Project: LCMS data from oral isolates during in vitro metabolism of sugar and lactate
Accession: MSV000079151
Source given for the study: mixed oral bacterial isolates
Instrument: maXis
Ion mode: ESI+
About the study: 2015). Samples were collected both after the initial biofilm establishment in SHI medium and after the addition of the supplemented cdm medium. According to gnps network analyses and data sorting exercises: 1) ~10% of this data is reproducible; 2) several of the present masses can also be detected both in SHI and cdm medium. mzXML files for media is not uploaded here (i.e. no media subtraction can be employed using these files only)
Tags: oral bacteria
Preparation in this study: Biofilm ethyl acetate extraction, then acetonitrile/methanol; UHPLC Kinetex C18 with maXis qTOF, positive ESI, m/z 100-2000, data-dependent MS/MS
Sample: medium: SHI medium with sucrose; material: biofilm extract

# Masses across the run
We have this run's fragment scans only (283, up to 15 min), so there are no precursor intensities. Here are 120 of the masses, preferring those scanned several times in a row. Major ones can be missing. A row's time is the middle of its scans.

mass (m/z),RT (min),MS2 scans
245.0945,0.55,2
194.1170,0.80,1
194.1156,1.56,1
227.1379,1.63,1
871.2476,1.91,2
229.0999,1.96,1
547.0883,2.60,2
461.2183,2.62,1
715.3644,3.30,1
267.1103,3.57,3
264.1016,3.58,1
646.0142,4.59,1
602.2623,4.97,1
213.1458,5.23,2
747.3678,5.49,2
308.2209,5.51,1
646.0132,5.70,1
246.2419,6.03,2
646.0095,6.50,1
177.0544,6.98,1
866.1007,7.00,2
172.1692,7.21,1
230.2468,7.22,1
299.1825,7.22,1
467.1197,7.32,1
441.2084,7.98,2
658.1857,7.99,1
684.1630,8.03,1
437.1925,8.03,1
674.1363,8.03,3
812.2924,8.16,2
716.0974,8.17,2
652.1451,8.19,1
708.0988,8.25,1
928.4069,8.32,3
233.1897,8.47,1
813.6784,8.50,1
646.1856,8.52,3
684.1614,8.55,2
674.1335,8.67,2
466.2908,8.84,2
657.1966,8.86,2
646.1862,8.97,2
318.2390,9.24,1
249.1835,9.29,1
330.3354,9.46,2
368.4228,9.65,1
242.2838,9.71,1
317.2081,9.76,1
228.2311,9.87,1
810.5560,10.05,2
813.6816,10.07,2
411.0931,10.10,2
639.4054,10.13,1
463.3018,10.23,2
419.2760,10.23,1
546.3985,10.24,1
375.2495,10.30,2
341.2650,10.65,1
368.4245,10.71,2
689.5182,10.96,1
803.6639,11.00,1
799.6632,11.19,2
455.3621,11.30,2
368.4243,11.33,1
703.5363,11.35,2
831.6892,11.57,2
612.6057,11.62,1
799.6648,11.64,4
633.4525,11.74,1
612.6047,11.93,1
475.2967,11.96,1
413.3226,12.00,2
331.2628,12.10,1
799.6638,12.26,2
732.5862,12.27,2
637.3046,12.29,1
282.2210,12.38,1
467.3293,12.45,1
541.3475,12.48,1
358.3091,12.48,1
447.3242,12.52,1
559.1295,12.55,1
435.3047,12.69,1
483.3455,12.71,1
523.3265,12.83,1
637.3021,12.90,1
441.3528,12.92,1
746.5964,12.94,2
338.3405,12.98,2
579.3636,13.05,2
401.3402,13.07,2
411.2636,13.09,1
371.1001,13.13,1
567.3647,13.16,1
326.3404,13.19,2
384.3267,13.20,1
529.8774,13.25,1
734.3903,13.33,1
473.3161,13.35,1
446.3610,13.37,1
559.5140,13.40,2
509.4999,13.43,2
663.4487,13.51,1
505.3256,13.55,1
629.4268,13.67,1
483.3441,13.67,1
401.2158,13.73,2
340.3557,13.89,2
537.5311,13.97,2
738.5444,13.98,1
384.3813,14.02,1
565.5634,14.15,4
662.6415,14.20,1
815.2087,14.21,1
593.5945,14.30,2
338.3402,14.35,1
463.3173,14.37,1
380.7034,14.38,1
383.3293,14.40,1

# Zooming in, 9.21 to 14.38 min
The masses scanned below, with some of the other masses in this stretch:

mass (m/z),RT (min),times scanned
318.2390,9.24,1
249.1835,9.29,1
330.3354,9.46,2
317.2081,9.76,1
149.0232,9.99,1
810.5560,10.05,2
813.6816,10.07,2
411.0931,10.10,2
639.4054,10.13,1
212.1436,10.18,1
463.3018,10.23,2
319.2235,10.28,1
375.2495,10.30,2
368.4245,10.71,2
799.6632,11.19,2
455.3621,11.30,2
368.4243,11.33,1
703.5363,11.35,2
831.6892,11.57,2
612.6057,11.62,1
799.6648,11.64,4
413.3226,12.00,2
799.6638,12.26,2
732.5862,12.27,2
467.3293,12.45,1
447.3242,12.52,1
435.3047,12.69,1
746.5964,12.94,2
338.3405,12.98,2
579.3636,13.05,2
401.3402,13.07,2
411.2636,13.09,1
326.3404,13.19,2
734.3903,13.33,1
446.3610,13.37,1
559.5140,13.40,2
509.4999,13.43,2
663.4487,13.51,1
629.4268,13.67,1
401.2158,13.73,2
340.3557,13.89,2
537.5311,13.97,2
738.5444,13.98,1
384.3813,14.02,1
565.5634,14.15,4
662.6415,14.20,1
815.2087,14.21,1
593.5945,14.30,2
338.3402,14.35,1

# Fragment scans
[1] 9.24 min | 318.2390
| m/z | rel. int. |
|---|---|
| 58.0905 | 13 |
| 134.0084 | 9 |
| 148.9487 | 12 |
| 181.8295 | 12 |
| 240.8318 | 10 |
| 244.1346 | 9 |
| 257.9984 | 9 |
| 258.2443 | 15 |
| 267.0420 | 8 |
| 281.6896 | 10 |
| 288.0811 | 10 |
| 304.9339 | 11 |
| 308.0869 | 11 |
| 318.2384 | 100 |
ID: Best ion formula, uncertain: C18H33NNaO2+. This ion alone may not settle the call.

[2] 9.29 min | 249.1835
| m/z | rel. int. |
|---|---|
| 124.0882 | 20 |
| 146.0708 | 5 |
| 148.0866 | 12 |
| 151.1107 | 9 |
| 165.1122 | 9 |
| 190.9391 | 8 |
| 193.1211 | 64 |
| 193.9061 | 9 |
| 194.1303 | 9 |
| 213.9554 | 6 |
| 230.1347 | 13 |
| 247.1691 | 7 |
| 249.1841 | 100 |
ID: Precursor loses C4H8 to 193.1211. Formula candidates: C16H25O2+ 0.32. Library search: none.

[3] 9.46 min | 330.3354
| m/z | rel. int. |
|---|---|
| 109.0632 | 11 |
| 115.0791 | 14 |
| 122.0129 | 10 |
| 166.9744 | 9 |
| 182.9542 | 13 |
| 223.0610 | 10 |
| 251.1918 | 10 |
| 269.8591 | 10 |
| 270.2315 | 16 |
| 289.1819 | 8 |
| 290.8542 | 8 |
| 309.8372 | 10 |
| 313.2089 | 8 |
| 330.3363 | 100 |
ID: Best ion formula, uncertain: C20H44NO2+. This scan alone may not settle the call.

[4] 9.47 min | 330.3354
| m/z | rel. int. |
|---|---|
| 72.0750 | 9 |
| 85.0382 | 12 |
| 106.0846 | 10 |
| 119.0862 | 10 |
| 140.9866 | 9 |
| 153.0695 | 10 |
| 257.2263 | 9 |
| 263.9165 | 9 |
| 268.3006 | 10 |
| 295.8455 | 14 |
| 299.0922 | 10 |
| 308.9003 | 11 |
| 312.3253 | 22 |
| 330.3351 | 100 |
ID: Best ion formula, uncertain: C20H44NO2+. This scan alone may not settle the call.

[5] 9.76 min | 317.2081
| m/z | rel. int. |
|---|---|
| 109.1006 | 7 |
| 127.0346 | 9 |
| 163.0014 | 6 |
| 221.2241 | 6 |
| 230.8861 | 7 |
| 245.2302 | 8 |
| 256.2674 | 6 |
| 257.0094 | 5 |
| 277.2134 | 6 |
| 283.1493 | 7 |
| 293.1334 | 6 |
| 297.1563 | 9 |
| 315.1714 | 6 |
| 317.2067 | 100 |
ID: Best ion formula, uncertain: C18H30NaO3+. This ion alone may not settle the call.

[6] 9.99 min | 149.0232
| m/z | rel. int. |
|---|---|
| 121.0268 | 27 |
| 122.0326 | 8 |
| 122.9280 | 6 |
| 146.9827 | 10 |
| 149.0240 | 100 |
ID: Best ion formula, uncertain: C8H5O3+.
Peak assignments:
- 149.0240 C8H5O3+ precursor
- 121.0268 C7H5O2+

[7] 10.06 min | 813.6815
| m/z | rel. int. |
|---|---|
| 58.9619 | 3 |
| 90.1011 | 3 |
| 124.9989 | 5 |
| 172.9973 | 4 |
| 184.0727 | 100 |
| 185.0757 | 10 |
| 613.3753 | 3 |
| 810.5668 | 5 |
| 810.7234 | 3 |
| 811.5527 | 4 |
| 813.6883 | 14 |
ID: Probably SM 42:2;O2, C47H93N2O6P, as [M+H]+.
Peak assignments:
- 813.6883 C47H94N2O6P+ precursor
- 184.0727 C5H15NO4P+

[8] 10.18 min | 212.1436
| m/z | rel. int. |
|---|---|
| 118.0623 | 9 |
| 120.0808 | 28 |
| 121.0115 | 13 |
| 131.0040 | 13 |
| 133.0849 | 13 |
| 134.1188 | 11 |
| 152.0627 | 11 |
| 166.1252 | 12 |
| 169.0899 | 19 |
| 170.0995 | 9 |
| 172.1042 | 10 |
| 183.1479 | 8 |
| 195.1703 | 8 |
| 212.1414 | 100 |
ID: Likely formula C15H17N ([M+H]+, ion C15H18N+).

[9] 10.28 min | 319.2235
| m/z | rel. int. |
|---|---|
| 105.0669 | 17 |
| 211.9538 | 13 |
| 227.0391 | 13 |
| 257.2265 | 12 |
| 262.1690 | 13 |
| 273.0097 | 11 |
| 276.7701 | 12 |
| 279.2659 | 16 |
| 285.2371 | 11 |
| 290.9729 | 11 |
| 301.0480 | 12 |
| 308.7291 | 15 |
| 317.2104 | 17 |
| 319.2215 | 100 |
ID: Best ion formula, uncertain: C18H32NaO3+. This ion alone may not settle the call.

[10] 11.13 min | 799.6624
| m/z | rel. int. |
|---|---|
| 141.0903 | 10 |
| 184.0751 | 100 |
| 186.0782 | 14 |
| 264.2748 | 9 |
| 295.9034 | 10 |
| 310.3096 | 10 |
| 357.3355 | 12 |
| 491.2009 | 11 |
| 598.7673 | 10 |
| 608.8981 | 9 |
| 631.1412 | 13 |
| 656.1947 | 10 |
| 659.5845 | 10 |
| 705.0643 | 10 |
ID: Tentatively the lipid SM 41:2;O2 (C46H91N2O6P, [M+H]+). This scan alone may not settle the call.
Peak assignments:
- 310.3096 C20H40NO+
- 141.0903 C8H13O2+

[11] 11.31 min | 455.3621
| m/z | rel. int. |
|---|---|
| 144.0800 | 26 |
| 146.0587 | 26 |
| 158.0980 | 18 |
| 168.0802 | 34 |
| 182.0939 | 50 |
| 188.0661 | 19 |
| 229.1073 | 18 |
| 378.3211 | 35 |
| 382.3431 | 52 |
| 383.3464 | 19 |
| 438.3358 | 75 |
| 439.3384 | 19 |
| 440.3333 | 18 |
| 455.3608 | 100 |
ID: Precursor loses NH3 to 438.3358. Formula candidates: C24H47N4O4+ 0.62. Under C24H47N4O4+: fragments: 438.3358 C24H44N3O4+, 382.3431 C22H44N3O2+, 188.0661 C6H10N3O4+, 168.0802 C12H10N+, 158.0980 C11H12N+, 146.0587 C9H8NO+, 144.0800 C10H10N+. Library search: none.

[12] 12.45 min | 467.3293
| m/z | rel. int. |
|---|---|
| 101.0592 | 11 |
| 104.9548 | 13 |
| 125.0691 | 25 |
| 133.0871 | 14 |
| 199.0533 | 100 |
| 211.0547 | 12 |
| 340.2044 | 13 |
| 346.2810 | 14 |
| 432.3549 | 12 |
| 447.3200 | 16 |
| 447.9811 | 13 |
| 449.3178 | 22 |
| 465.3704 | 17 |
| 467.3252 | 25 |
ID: Precursor loses H2O to 449.3178, HF to 447.3200. No formula scored well. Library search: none.

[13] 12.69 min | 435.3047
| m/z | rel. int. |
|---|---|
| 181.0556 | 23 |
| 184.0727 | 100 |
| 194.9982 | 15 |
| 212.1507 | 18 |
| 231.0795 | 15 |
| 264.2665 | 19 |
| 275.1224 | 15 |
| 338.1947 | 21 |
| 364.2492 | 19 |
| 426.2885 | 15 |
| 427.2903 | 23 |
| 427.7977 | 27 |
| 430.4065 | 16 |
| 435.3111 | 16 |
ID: No formula scored well. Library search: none.

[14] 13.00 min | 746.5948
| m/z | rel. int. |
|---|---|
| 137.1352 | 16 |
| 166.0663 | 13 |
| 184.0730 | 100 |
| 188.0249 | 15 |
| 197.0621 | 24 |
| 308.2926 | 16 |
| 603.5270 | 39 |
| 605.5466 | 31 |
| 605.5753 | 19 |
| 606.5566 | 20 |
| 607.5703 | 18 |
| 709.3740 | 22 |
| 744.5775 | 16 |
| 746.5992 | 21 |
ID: Precursor loses C2H8NO4P to 605.5753. No formula scored well. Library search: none.

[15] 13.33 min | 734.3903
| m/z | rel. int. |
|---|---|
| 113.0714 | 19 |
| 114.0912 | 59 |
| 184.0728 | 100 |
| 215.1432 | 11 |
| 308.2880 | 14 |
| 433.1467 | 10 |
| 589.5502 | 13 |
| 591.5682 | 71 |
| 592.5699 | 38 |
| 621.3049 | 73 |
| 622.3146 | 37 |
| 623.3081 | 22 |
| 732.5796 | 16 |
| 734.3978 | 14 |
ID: By mass alone: 113.0714 C5H9N2O+. No formula scored well. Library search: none.

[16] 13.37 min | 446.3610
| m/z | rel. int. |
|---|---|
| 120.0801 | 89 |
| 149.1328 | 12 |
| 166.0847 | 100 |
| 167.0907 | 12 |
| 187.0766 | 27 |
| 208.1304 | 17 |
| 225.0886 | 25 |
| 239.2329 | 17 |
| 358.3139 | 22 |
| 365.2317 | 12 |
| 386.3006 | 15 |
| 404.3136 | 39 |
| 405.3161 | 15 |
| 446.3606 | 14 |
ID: Likely formula C28H47NO3 ([M+H]+, ion C28H48NO3+).
Peak assignments:
- 446.3606 C28H48NO3+ precursor
- 404.3136 C25H42NO3+
- 386.3006 C25H40NO2+
- 358.3139 C24H40NO+
- 208.1304 C12H18NO2+
- 187.0766 C12H11O2+
- 166.0847 C9H12NO2+
- 149.1328 C11H17+
- 120.0801 C8H10N+

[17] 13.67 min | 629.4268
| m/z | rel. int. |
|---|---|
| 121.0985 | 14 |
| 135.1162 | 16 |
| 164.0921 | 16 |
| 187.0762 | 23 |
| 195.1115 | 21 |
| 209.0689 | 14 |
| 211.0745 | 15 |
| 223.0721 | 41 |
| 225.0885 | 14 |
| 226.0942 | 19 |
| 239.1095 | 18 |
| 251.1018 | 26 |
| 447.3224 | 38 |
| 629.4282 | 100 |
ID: No formula scored well. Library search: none.

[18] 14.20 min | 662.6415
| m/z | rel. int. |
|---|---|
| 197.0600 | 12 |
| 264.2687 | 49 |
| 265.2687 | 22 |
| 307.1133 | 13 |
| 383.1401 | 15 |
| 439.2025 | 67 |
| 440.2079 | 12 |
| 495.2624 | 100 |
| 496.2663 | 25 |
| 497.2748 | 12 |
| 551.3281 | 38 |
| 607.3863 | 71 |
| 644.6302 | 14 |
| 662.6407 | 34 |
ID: Best ion formula, uncertain: C43H84NO3+. The call may need more than this one scan. Much of the strong signal is not assigned to this ion.

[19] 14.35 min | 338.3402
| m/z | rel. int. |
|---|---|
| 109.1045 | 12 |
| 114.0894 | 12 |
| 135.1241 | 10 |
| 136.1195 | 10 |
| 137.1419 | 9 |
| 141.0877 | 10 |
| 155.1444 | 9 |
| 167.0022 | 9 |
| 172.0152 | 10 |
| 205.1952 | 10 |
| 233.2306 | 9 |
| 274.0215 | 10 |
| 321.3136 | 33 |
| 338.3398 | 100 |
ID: Precursor loses NH3 to 321.3136. By mass alone: 155.1444 C10H19O+. No formula scored well. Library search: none.

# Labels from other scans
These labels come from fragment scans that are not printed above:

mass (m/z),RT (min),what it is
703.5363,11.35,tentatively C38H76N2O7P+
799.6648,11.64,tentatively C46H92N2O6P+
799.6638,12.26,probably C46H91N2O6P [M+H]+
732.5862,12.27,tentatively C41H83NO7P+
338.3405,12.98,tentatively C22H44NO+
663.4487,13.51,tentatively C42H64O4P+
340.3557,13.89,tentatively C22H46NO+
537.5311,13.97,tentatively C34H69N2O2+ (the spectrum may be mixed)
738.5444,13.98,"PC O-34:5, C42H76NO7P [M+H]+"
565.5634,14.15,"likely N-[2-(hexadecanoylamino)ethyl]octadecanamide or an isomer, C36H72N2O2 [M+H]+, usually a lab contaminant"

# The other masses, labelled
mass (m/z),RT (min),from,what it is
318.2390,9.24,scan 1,tentatively C18H33NNaO2+
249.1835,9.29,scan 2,unassigned
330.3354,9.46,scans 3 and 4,tentatively C20H44NO2+
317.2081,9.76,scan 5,tentatively C18H30NaO3+
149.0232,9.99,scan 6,tentatively C8H5O3+
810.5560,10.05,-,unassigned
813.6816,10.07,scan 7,"likely SM 42:2;O2, C47H93N2O6P [M+H]+"
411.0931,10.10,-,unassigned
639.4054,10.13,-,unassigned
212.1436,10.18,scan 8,probably C15H17N [M+H]+
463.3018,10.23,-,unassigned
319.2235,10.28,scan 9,tentatively C18H32NaO3+
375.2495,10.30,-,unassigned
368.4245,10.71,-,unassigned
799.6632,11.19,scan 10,"tentatively SM 41:2;O2, C46H91N2O6P [M+H]+"
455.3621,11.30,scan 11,unassigned
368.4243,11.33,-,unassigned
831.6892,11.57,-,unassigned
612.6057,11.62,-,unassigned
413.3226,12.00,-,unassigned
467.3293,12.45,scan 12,unassigned
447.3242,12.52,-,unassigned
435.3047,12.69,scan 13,unassigned
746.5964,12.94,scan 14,unassigned
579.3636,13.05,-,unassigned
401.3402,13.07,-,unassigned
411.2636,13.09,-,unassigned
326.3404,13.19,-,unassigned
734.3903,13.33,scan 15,unassigned
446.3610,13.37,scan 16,probably C28H47NO3 [M+H]+
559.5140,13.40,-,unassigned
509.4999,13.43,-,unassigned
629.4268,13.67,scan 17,unassigned
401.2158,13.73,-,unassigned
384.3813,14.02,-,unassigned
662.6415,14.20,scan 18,tentatively C43H84NO3+ (the spectrum may be mixed)
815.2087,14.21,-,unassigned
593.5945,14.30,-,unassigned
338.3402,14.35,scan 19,unassigned